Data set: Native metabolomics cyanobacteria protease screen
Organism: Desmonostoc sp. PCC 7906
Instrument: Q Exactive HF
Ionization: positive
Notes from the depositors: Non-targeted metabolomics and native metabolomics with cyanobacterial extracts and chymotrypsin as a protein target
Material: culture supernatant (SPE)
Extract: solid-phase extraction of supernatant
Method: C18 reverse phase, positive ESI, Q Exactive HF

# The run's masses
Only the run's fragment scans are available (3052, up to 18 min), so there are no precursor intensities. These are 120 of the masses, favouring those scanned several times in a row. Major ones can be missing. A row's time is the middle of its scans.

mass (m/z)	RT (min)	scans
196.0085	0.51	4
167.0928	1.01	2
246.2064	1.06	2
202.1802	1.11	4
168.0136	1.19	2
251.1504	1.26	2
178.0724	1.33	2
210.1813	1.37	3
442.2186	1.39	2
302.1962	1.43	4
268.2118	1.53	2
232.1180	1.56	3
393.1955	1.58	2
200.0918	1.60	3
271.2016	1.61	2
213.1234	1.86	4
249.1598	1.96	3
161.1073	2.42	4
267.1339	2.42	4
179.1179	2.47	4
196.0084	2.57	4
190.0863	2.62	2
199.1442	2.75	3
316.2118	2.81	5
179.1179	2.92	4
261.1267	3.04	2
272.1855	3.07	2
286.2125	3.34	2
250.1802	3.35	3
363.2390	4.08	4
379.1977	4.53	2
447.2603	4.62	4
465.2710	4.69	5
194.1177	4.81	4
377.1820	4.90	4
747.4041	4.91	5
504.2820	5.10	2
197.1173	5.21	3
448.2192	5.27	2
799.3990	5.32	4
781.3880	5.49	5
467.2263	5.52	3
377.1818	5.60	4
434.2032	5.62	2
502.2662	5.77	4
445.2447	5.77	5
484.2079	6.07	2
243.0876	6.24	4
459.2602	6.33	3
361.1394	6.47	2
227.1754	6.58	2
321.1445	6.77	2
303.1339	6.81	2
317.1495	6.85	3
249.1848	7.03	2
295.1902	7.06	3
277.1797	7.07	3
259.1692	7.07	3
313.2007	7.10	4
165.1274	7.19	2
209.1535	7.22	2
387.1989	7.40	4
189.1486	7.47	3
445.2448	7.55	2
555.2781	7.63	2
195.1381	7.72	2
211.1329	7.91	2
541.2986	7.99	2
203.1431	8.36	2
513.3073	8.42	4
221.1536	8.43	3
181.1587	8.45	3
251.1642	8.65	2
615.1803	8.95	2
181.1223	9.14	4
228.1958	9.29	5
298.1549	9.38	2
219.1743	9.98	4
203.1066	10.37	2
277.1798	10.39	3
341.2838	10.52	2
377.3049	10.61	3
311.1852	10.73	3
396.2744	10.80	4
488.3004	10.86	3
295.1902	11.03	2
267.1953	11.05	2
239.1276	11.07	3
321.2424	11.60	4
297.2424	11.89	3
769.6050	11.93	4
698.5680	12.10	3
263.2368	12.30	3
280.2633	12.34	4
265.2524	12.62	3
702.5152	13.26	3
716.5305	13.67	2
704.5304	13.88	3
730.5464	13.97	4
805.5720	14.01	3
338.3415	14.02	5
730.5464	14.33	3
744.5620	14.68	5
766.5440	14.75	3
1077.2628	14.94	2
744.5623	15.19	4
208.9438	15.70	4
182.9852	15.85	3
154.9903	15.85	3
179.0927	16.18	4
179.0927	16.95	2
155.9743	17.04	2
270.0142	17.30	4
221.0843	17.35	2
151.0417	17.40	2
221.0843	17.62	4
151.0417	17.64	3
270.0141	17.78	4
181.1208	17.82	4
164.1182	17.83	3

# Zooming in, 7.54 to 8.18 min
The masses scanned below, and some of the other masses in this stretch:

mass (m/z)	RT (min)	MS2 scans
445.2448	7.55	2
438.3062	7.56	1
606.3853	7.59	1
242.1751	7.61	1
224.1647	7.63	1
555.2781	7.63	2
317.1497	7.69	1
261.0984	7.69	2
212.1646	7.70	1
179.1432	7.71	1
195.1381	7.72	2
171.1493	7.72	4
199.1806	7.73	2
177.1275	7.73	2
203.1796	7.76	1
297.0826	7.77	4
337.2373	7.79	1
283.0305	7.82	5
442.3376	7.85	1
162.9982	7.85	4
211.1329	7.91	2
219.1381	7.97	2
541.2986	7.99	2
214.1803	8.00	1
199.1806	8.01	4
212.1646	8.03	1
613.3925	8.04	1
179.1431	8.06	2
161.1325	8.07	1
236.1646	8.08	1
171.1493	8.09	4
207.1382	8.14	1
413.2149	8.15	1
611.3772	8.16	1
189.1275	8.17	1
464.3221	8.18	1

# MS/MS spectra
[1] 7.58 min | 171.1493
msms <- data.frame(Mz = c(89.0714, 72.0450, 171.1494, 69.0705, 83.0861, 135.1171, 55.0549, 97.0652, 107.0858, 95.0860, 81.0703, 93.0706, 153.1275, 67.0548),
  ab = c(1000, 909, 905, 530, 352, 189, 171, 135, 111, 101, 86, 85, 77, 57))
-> [M+H]+ of C9H18N2O; a weak lead is 3-Cyclohexyl-1,1-dimethylurea, CN(C)C(=O)NC1CCCCC1 or something close to it.
Peak formulas, by exact mass:
171.1494: C9H19N2O+ precursor
107.0858: C8H11+
97.0652: C6H9O+ (loss of C3H10N2)
95.0860: C7H11+ (loss of C2H8N2O)
93.0706: C7H9+
89.0714: C3H9N2O+ (loss of C6H10)
83.0861: C6H11+ (loss of C3H8N2O)
81.0703: C6H9+ (loss of C3H10N2O)
72.0450: C3H6NO+ (loss of C6H13N)
69.0705: C5H9+ (loss of C4H10N2O)
67.0548: C5H7+ (loss of C4H12N2O)
55.0549: C4H7+ (loss of C5H12N2O)
Chance of each structure for C9H18N2O [M+H]+:
3-Cyclohexyl-1,1-dimethylurea, CN(C)C(=O)NC1CCCCC1: 30%
something else: 70%

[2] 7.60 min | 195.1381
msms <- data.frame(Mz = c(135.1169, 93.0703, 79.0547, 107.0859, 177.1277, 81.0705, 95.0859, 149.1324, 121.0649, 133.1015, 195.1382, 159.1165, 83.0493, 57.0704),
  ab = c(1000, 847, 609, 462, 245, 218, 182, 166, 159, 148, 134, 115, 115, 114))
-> The ion is C12H19O2+.
Peak formulas, by exact mass:
195.1382: C12H19O2+ precursor
177.1277: C12H17O+ (loss of H2O)
159.1165: C12H15+ (loss of 2 H2O)
149.1324: C11H17+ (loss of CH2O2)
135.1169: C10H15+ (loss of C2H4O2)
133.1015: C10H13+ (loss of C2H6O2)
121.0649: C8H9O+ (loss of C4H10O)
107.0859: C8H11+ (loss of C4H8O2)
95.0859: C7H11+ (loss of C5H8O2)
93.0703: C7H9+ (loss of C5H10O2)
83.0493: C5H7O+ (loss of C7H12O)
81.0705: C6H9+ (loss of C6H10O2)
79.0547: C6H7+ (loss of C6H12O2)
57.0704: C4H9+ (loss of C8H10O2)

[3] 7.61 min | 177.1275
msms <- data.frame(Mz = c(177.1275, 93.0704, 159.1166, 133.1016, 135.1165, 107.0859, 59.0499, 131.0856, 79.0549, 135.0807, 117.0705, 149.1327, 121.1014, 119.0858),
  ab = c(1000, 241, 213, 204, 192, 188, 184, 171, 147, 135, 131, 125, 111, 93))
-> The ion is C12H17O+.
Peak formulas, by exact mass:
177.1275: C12H17O+ precursor
159.1166: C12H15+ (loss of H2O)
149.1327: C11H17+ (loss of CO)
135.1165: C10H15+ (loss of C2H2O)
135.0807: C9H11O+ (loss of C3H6)
133.1016: C10H13+ (loss of C2H4O)
131.0856: C10H11+ (loss of C2H6O)
121.1014: C9H13+ (loss of C3H4O)
119.0858: C9H11+ (loss of C3H6O)
117.0705: C9H9+ (loss of C3H8O)
107.0859: C8H11+ (loss of C4H6O)
93.0704: C7H9+ (loss of C5H8O)
79.0549: C6H7+ (loss of C6H10O)
59.0499: C3H7O+ (loss of C9H10)

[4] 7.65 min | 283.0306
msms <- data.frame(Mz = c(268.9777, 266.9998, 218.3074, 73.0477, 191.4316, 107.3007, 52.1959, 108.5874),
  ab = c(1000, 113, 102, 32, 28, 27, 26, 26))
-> Likely inorganic or metal-containing ion.

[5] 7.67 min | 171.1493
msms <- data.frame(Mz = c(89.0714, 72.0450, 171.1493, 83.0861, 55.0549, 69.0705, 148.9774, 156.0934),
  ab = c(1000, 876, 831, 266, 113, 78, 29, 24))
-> Likely formula C9H18N2O ([M+H]+, ion C9H19N2O+).
Peak formulas, by exact mass:
171.1493: C9H19N2O+ precursor
89.0714: C3H9N2O+ (loss of C6H10)
83.0861: C6H11+ (loss of C3H8N2O)
72.0450: C3H6NO+ (loss of C6H13N)
69.0705: C5H9+ (loss of C4H10N2O)
55.0549: C4H7+ (loss of C5H12N2O)
Chance of each structure for C9H18N2O [M+H]+:
3-Cyclohexyl-1,1-dimethylurea, CN(C)C(=O)NC1CCCCC1: 28%
something else: 72%

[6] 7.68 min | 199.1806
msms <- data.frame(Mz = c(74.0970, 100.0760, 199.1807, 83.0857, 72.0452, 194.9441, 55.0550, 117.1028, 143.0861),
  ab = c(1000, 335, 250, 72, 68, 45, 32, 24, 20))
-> Likely formula C11H22N2O ([M+H]+, ion C11H23N2O+). Likely class: Organic carbonic acids and derivatives.
Peak formulas, by exact mass:
199.1807: C11H23N2O+ precursor
100.0760: C5H10NO+ (loss of C6H13N)
83.0857: C6H11+ (loss of C5H12N2O)
74.0970: C4H12N+ (loss of C7H11NO)
72.0452: C3H6NO+ (loss of C8H17N)
Chance of each structure for C11H22N2O [M+H]+:
3-cyclohexyl-1,1-diethylurea, CCN(CC)C(=O)NC1CCCCC1: 20%
something else: 80%

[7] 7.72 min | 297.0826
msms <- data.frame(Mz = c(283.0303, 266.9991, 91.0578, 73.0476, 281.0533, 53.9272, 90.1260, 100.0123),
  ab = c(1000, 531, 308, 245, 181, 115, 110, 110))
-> Likely iron adduct ion: FeC10H25O4S+.

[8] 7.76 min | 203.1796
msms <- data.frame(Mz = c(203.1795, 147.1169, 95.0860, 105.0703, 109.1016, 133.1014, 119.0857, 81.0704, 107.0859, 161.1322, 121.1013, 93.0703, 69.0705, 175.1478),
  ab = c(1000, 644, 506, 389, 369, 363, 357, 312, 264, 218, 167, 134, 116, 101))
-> The ion is C15H23+.
Peak formulas, by exact mass:
203.1795: C15H23+ precursor
175.1478: C13H19+ (loss of C2H4)
161.1322: C12H17+ (loss of C3H6)
147.1169: C11H15+ (loss of C4H8)
133.1014: C10H13+ (loss of C5H10)
121.1013: C9H13+ (loss of C6H10)
119.0857: C9H11+ (loss of C6H12)
109.1016: C8H13+ (loss of C7H10)
107.0859: C8H11+ (loss of C7H12)
105.0703: C8H9+ (loss of C7H14)
95.0860: C7H11+ (loss of C8H12)
93.0703: C7H9+ (loss of C8H14)
81.0704: C6H9+ (loss of C9H14)
69.0705: C5H9+ (loss of C10H14)

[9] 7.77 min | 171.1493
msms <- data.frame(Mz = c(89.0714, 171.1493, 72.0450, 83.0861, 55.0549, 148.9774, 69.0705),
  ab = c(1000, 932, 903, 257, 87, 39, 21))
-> Likely formula C9H18N2O ([M+H]+, ion C9H19N2O+).
Peak formulas, by exact mass:
171.1493: C9H19N2O+ precursor
89.0714: C3H9N2O+ (loss of C6H10)
83.0861: C6H11+ (loss of C3H8N2O)
72.0450: C3H6NO+ (loss of C6H13N)
55.0549: C4H7+ (loss of C5H12N2O)
Chance of each structure for C9H18N2O [M+H]+:
3-Cyclohexyl-1,1-dimethylurea, CN(C)C(=O)NC1CCCCC1: 28%
something else: 72%

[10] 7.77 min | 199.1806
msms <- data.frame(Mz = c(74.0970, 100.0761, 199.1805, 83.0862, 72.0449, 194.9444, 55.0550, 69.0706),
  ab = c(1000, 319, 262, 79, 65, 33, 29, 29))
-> Likely formula C11H22N2O ([M+H]+, ion C11H23N2O+).
Peak formulas, by exact mass:
199.1805: C11H23N2O+ precursor
100.0761: C5H10NO+ (loss of C6H13N)
83.0862: C6H11+ (loss of C5H12N2O)
74.0970: C4H12N+ (loss of C7H11NO)
72.0449: C3H6NO+ (loss of C8H17N)
Chance of each structure for C11H22N2O [M+H]+:
3-cyclohexyl-1,1-diethylurea, CCN(CC)C(=O)NC1CCCCC1: 20%
something else: 80%

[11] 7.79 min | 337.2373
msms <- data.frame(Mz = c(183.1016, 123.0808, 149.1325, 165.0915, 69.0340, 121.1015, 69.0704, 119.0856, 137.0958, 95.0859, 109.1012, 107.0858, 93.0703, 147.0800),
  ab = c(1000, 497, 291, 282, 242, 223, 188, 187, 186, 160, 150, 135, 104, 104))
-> Likely formula C20H32O4 ([M+H]+, ion C20H33O4+).
Peak formulas, by exact mass:
183.1016: C10H15O3+ (loss of C10H18O)
165.0915: C10H13O2+ (loss of C10H20O2)
149.1325: C11H17+ (loss of C9H16O4)
147.0800: C10H11O+ (loss of C10H22O3)
137.0958: C9H13O+
123.0808: C8H11O+
121.1015: C9H13+
119.0856: C9H11+
109.1012: C8H13+
107.0858: C8H11+
95.0859: C7H11+
93.0703: C7H9+
69.0704: C5H9+
69.0340: C4H5O+

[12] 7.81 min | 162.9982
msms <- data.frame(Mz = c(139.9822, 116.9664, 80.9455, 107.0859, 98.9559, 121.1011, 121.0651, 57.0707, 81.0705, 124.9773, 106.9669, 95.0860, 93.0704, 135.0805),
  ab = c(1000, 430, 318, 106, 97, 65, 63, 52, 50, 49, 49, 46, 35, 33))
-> Likely inorganic or metal-containing ion.

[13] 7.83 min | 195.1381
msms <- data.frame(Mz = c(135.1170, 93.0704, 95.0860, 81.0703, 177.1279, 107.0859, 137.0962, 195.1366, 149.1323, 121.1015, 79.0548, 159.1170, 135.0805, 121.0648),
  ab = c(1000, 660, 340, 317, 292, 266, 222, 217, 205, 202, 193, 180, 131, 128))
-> The ion is C12H19O2+.
Peak formulas, by exact mass:
195.1366: C12H19O2+ precursor
177.1279: C12H17O+ (loss of H2O)
159.1170: C12H15+ (loss of 2 H2O)
149.1323: C11H17+ (loss of CH2O2)
137.0962: C9H13O+ (loss of C3H6O)
135.1170: C10H15+ (loss of C2H4O2)
135.0805: C9H11O+ (loss of C3H8O)
121.1015: C9H13+ (loss of C3H6O2)
121.0648: C8H9O+ (loss of C4H10O)
107.0859: C8H11+ (loss of C4H8O2)
95.0860: C7H11+ (loss of C5H8O2)
93.0704: C7H9+ (loss of C5H10O2)
81.0703: C6H9+ (loss of C6H10O2)
79.0548: C6H7+ (loss of C6H12O2)

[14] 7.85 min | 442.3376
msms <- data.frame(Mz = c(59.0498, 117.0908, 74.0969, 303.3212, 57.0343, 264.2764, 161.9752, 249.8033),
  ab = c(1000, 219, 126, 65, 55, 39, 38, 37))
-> Tentatively PPG (7), CC(O)COC(C)COC(C)COC(C)COC(C)COC(C)COC(C)CO (C21H44O8, [M+NH4]+).
Peak formulas, by exact mass:
117.0908: C6H13O2+
59.0498: C3H7O+
57.0343: C3H5O+
Chance of each structure for C21H44O8 [M+NH4]+:
PPG (7), CC(O)COC(C)COC(C)COC(C)COC(C)COC(C)COC(C)CO: 63%
something else: 37%

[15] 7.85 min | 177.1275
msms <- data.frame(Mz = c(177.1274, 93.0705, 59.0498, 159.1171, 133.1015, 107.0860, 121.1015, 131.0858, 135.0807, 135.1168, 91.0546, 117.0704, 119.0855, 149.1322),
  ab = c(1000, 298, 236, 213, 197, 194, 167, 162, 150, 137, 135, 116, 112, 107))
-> The ion is C12H17O+.
Peak formulas, by exact mass:
177.1274: C12H17O+ precursor
159.1171: C12H15+ (loss of H2O)
149.1322: C11H17+ (loss of CO)
135.1168: C10H15+ (loss of C2H2O)
135.0807: C9H11O+ (loss of C3H6)
133.1015: C10H13+ (loss of C2H4O)
131.0858: C10H11+ (loss of C2H6O)
121.1015: C9H13+ (loss of C3H4O)
119.0855: C9H11+ (loss of C3H6O)
117.0704: C9H9+ (loss of C3H8O)
107.0860: C8H11+ (loss of C4H6O)
93.0705: C7H9+ (loss of C5H8O)
91.0546: C7H7+ (loss of C5H10O)
59.0498: C3H7O+ (loss of C9H10)

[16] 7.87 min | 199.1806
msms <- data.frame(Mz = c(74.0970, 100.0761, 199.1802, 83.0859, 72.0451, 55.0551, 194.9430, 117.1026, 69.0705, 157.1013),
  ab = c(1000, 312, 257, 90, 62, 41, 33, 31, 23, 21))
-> Likely formula C11H22N2O ([M+H]+, ion C11H23N2O+).
Peak formulas, by exact mass:
199.1802: C11H23N2O+ precursor
100.0761: C5H10NO+ (loss of C6H13N)
83.0859: C6H11+ (loss of C5H12N2O)
74.0970: C4H12N+ (loss of C7H11NO)
72.0451: C3H6NO+ (loss of C8H17N)
55.0551: C4H7+ (loss of C7H16N2O)
Chance of each structure for C11H22N2O [M+H]+:
3-cyclohexyl-1,1-diethylurea, CCN(CC)C(=O)NC1CCCCC1: 20%
something else: 80%

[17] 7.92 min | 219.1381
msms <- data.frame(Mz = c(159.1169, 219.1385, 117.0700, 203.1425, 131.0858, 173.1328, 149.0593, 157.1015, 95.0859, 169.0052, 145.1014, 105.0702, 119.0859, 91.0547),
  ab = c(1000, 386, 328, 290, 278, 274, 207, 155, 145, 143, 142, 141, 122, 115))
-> The ion is C14H19O2+.
Peak formulas, by exact mass:
219.1385: C14H19O2+ precursor
173.1328: C13H17+ (loss of CH2O2)
159.1169: C12H15+ (loss of C2H4O2)
157.1015: C12H13+ (loss of C2H6O2)
149.0593: C9H9O2+ (loss of C5H10)
145.1014: C11H13+ (loss of C3H6O2)
131.0858: C10H11+ (loss of C4H8O2)
119.0859: C9H11+ (loss of C5H8O2)
117.0700: C9H9+ (loss of C5H10O2)
105.0702: C8H9+ (loss of C6H10O2)
95.0859: C7H11+ (loss of C7H8O2)
91.0547: C7H7+ (loss of C7H12O2)

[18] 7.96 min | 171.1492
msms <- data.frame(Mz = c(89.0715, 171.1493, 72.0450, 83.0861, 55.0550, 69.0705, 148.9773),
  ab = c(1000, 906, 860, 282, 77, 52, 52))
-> Likely formula C9H18N2O ([M+H]+, ion C9H19N2O+).
Peak formulas, by exact mass:
171.1493: C9H19N2O+ precursor
89.0715: C3H9N2O+ (loss of C6H10)
83.0861: C6H11+ (loss of C3H8N2O)
72.0450: C3H6NO+ (loss of C6H13N)
69.0705: C5H9+ (loss of C4H10N2O)
55.0550: C4H7+ (loss of C5H12N2O)
Chance of each structure for C9H18N2O [M+H]+:
3-Cyclohexyl-1,1-dimethylurea, CN(C)C(=O)NC1CCCCC1: 28%
something else: 72%

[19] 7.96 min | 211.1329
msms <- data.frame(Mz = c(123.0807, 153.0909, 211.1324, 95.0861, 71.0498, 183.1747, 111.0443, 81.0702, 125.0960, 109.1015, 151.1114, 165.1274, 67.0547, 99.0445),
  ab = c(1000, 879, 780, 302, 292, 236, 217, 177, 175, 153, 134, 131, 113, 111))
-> The ion is C12H19O3+.
Peak formulas, by exact mass:
211.1324: C12H19O3+ precursor
165.1274: C11H17O+ (loss of CH2O2)
153.0909: C9H13O2+ (loss of C3H6O)
151.1114: C10H15O+ (loss of C2H4O2)
125.0960: C8H13O+ (loss of C4H6O2)
123.0807: C8H11O+ (loss of C4H8O2)
111.0443: C6H7O2+ (loss of C6H12O)
109.1015: C8H13+ (loss of C4H6O3)
99.0445: C5H7O2+ (loss of C7H12O)
95.0861: C7H11+ (loss of C5H8O3)
81.0702: C6H9+ (loss of C6H10O3)
71.0498: C4H7O+ (loss of C8H12O2)
67.0547: C5H7+ (loss of C7H12O3)

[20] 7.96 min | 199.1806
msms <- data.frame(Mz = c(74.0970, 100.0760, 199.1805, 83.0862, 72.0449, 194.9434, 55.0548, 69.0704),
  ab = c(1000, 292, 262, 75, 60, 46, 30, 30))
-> Likely formula C11H22N2O ([M+H]+, ion C11H23N2O+).
Peak formulas, by exact mass:
199.1805: C11H23N2O+ precursor
100.0760: C5H10NO+ (loss of C6H13N)
83.0862: C6H11+ (loss of C5H12N2O)
74.0970: C4H12N+ (loss of C7H11NO)
72.0449: C3H6NO+ (loss of C8H17N)
Chance of each structure for C11H22N2O [M+H]+:
3-cyclohexyl-1,1-diethylurea, CCN(CC)C(=O)NC1CCCCC1: 20%
something else: 80%

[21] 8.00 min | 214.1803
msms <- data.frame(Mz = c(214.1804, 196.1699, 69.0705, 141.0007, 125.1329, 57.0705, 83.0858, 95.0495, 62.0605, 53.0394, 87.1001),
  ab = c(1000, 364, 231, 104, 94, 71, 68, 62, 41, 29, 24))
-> The ion is C12H24NO2+.
Peak formulas, by exact mass:
214.1804: C12H24NO2+ precursor
196.1699: C12H22NO+ (loss of H2O)
125.1329: C9H17+ (loss of C3H7NO2)
95.0495: C6H7O+
83.0858: C6H11+ (loss of C6H13NO2)
69.0705: C5H9+ (loss of C7H15NO2)
62.0605: C2H8NO+ (loss of C10H16O)
57.0705: C4H9+ (loss of C8H15NO2)
53.0394: C4H5+ (loss of C8H19NO2)

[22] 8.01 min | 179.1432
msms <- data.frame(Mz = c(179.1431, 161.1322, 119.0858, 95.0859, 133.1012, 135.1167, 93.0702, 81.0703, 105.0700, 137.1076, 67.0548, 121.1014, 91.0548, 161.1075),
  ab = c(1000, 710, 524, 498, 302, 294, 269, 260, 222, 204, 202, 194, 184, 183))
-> The ion is C12H19O+.
Peak formulas, by exact mass:
179.1431: C12H19O+ precursor
161.1322: C12H17+ (loss of H2O)
135.1167: C10H15+ (loss of C2H4O)
133.1012: C10H13+ (loss of C2H6O)
121.1014: C9H13+ (loss of C3H6O)
119.0858: C9H11+ (loss of C3H8O)
105.0700: C8H9+ (loss of C4H10O)
95.0859: C7H11+ (loss of C5H8O)
93.0702: C7H9+ (loss of C5H10O)
91.0548: C7H7+ (loss of C5H12O)
81.0703: C6H9+ (loss of C6H10O)
67.0548: C5H7+ (loss of C7H12O)

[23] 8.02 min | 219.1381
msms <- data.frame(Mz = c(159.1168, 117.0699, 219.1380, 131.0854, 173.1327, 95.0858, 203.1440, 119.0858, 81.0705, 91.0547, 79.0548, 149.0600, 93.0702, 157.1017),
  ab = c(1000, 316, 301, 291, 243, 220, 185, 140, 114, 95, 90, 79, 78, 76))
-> The ion is C14H19O2+.
Peak formulas, by exact mass:
219.1380: C14H19O2+ precursor
173.1327: C13H17+ (loss of CH2O2)
159.1168: C12H15+ (loss of C2H4O2)
157.1017: C12H13+ (loss of C2H6O2)
149.0600: C9H9O2+ (loss of C5H10)
131.0854: C10H11+ (loss of C4H8O2)
119.0858: C9H11+ (loss of C5H8O2)
117.0699: C9H9+ (loss of C5H10O2)
95.0858: C7H11+ (loss of C7H8O2)
93.0702: C7H9+ (loss of C7H10O2)
91.0547: C7H7+ (loss of C7H12O2)
81.0705: C6H9+ (loss of C8H10O2)
79.0548: C6H7+ (loss of C8H12O2)

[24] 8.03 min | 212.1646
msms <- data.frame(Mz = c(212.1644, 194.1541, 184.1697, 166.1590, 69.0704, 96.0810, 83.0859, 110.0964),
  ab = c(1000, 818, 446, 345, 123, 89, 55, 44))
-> The ion is C12H22NO2+.
Peak formulas, by exact mass:
212.1644: C12H22NO2+ precursor
194.1541: C12H20NO+ (loss of H2O)
184.1697: C11H22NO+ (loss of CO)
166.1590: C11H20N+ (loss of CH2O2)
110.0964: C7H12N+ (loss of C5H10O2)
96.0810: C6H10N+ (loss of C6H12O2)
83.0859: C6H11+ (loss of C6H11NO2)
69.0704: C5H9+ (loss of C7H13NO2)

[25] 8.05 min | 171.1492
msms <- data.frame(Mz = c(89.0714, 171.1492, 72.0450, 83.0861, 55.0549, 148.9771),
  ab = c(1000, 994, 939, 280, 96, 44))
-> Likely formula C9H18N2O ([M+H]+, ion C9H19N2O+).
Peak formulas, by exact mass:
171.1492: C9H19N2O+ precursor
89.0714: C3H9N2O+ (loss of C6H10)
83.0861: C6H11+ (loss of C3H8N2O)
72.0450: C3H6NO+ (loss of C6H13N)
55.0549: C4H7+ (loss of C5H12N2O)
Chance of each structure for C9H18N2O [M+H]+:
3-Cyclohexyl-1,1-dimethylurea, CN(C)C(=O)NC1CCCCC1: 28%
something else: 72%

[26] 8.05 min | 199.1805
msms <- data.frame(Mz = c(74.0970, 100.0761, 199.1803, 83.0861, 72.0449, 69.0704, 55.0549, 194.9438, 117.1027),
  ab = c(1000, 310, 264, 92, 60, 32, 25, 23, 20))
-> Likely formula C11H22N2O ([M+H]+, ion C11H23N2O+).
Peak formulas, by exact mass:
199.1803: C11H23N2O+ precursor
100.0761: C5H10NO+ (loss of C6H13N)
83.0861: C6H11+ (loss of C5H12N2O)
74.0970: C4H12N+ (loss of C7H11NO)
72.0449: C3H6NO+ (loss of C8H17N)
Chance of each structure for C11H22N2O [M+H]+:
3-cyclohexyl-1,1-diethylurea, CCN(CC)C(=O)NC1CCCCC1: 20%
something else: 80%

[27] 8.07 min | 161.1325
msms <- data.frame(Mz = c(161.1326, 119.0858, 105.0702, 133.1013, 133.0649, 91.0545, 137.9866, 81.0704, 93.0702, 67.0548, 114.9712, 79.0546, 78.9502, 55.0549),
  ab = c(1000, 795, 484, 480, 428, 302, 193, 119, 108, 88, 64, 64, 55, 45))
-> The ion is C12H17+.
Peak formulas, by exact mass:
161.1326: C12H17+ precursor
133.1013: C10H13+ (loss of C2H4)
119.0858: C9H11+ (loss of C3H6)
105.0702: C8H9+ (loss of C4H8)
93.0702: C7H9+ (loss of C5H8)
91.0545: C7H7+ (loss of C5H10)
81.0704: C6H9+ (loss of C6H8)
79.0546: C6H7+ (loss of C6H10)
67.0548: C5H7+ (loss of C7H10)
55.0549: C4H7+ (loss of C8H10)

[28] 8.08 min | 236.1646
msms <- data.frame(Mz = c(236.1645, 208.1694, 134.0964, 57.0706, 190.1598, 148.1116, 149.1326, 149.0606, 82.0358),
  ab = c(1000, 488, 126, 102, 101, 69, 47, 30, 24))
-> Likely formula C14H21NO2 ([M+H]+, ion C14H22NO2+).
Peak formulas, by exact mass:
236.1645: C14H22NO2+ precursor
208.1694: C13H22NO+ (loss of CO)
190.1598: C13H20N+ (loss of CH2O2)
149.1326: C11H17+ (loss of C3H5NO2)
149.0606: C9H9O2+ (loss of C5H13N)
148.1116: C10H14N+ (loss of C4H8O2)
134.0964: C9H12N+ (loss of C5H10O2)
57.0706: C4H9+ (loss of C10H13NO2)

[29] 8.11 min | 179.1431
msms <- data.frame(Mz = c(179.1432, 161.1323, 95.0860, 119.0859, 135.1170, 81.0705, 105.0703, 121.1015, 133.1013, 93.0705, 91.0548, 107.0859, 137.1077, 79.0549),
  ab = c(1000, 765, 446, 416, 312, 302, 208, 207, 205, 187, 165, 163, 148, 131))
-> The ion is C12H19O+.
Peak formulas, by exact mass:
179.1432: C12H19O+ precursor
161.1323: C12H17+ (loss of H2O)
135.1170: C10H15+ (loss of C2H4O)
133.1013: C10H13+ (loss of C2H6O)
121.1015: C9H13+ (loss of C3H6O)
119.0859: C9H11+ (loss of C3H8O)
107.0859: C8H11+ (loss of C4H8O)
105.0703: C8H9+ (loss of C4H10O)
95.0860: C7H11+ (loss of C5H8O)
93.0705: C7H9+ (loss of C5H10O)
91.0548: C7H7+ (loss of C5H12O)
81.0705: C6H9+ (loss of C6H10O)
79.0549: C6H7+ (loss of C6H12O)

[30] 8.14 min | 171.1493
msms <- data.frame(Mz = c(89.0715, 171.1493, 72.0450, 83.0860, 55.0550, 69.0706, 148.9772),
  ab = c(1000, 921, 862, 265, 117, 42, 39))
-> Likely formula C9H18N2O ([M+H]+, ion C9H19N2O+).
Peak formulas, by exact mass:
171.1493: C9H19N2O+ precursor
89.0715: C3H9N2O+ (loss of C6H10)
83.0860: C6H11+ (loss of C3H8N2O)
72.0450: C3H6NO+ (loss of C6H13N)
69.0706: C5H9+ (loss of C4H10N2O)
55.0550: C4H7+ (loss of C5H12N2O)
Chance of each structure for C9H18N2O [M+H]+:
3-Cyclohexyl-1,1-dimethylurea, CN(C)C(=O)NC1CCCCC1: 28%
something else: 72%

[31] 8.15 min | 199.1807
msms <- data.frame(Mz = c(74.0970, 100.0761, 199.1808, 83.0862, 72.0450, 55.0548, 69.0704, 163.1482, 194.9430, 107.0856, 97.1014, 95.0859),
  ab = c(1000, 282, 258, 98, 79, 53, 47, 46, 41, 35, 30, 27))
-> Likely formula C11H22N2O ([M+H]+, ion C11H23N2O+).
Peak formulas, by exact mass:
199.1808: C11H23N2O+ precursor
100.0761: C5H10NO+ (loss of C6H13N)
83.0862: C6H11+ (loss of C5H12N2O)
74.0970: C4H12N+ (loss of C7H11NO)
72.0450: C3H6NO+ (loss of C8H17N)
69.0704: C5H9+ (loss of C6H14N2O)
55.0548: C4H7+ (loss of C7H16N2O)
Chance of each structure for C11H22N2O [M+H]+:
3-cyclohexyl-1,1-diethylurea, CCN(CC)C(=O)NC1CCCCC1: 20%
something else: 80%

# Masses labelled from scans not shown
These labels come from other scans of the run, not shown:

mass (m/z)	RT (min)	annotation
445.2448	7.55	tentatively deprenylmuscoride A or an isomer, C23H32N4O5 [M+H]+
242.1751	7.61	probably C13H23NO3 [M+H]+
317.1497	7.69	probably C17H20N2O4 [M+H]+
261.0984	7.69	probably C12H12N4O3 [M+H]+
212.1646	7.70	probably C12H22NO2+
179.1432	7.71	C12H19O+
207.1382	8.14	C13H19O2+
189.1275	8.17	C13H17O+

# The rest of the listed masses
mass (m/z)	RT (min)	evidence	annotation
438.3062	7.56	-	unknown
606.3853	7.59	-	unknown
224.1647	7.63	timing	probably [M+H-H2O]+ of the molecule that gives 242.1751 (C13H23NO3)
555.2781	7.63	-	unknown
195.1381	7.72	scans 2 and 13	C12H19O2+
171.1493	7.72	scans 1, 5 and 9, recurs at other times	tentatively 3-Cyclohexyl-1,1-dimethylurea or an isomer, C9H18N2O [M+H]+ (perhaps background, or a peak's tail)
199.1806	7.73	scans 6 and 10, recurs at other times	probably C11H22N2O [M+H]+ (perhaps background, or a peak's tail)
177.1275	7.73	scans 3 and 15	C12H17O+
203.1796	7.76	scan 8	C15H23+
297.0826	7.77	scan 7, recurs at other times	probably an iron adduct ion (perhaps background, or a peak's tail)
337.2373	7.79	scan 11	probably C20H32O4 [M+H]+
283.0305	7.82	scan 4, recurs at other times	probably an inorganic or metal-containing ion (perhaps background, or a peak's tail)
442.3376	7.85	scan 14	tentatively PPG (7), C21H44O8 [M+NH4]+, usually a lab contaminant
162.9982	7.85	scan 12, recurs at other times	probably an inorganic or metal-containing ion (perhaps background, or a peak's tail)
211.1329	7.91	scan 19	C12H19O3+
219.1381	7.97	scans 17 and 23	C14H19O2+
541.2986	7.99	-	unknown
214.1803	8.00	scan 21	C12H24NO2+
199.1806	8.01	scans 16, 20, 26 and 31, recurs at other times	probably C11H22N2O [M+H]+ (perhaps background, or a peak's tail)
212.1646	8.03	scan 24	C12H22NO2+
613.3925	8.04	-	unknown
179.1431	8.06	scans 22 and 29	C12H19O+
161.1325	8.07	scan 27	C12H17+
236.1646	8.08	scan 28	probably C14H21NO2 [M+H]+
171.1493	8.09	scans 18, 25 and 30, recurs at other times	probably C9H18N2O [M+H]+ (perhaps background, or a peak's tail)
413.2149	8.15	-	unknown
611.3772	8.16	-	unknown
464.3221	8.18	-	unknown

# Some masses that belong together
- At 7.61 min, 2 masses probably come from one molecule, C13H23NO3: 242.1751 [M+H]+ and 224.1647 [M+H-H2O]+.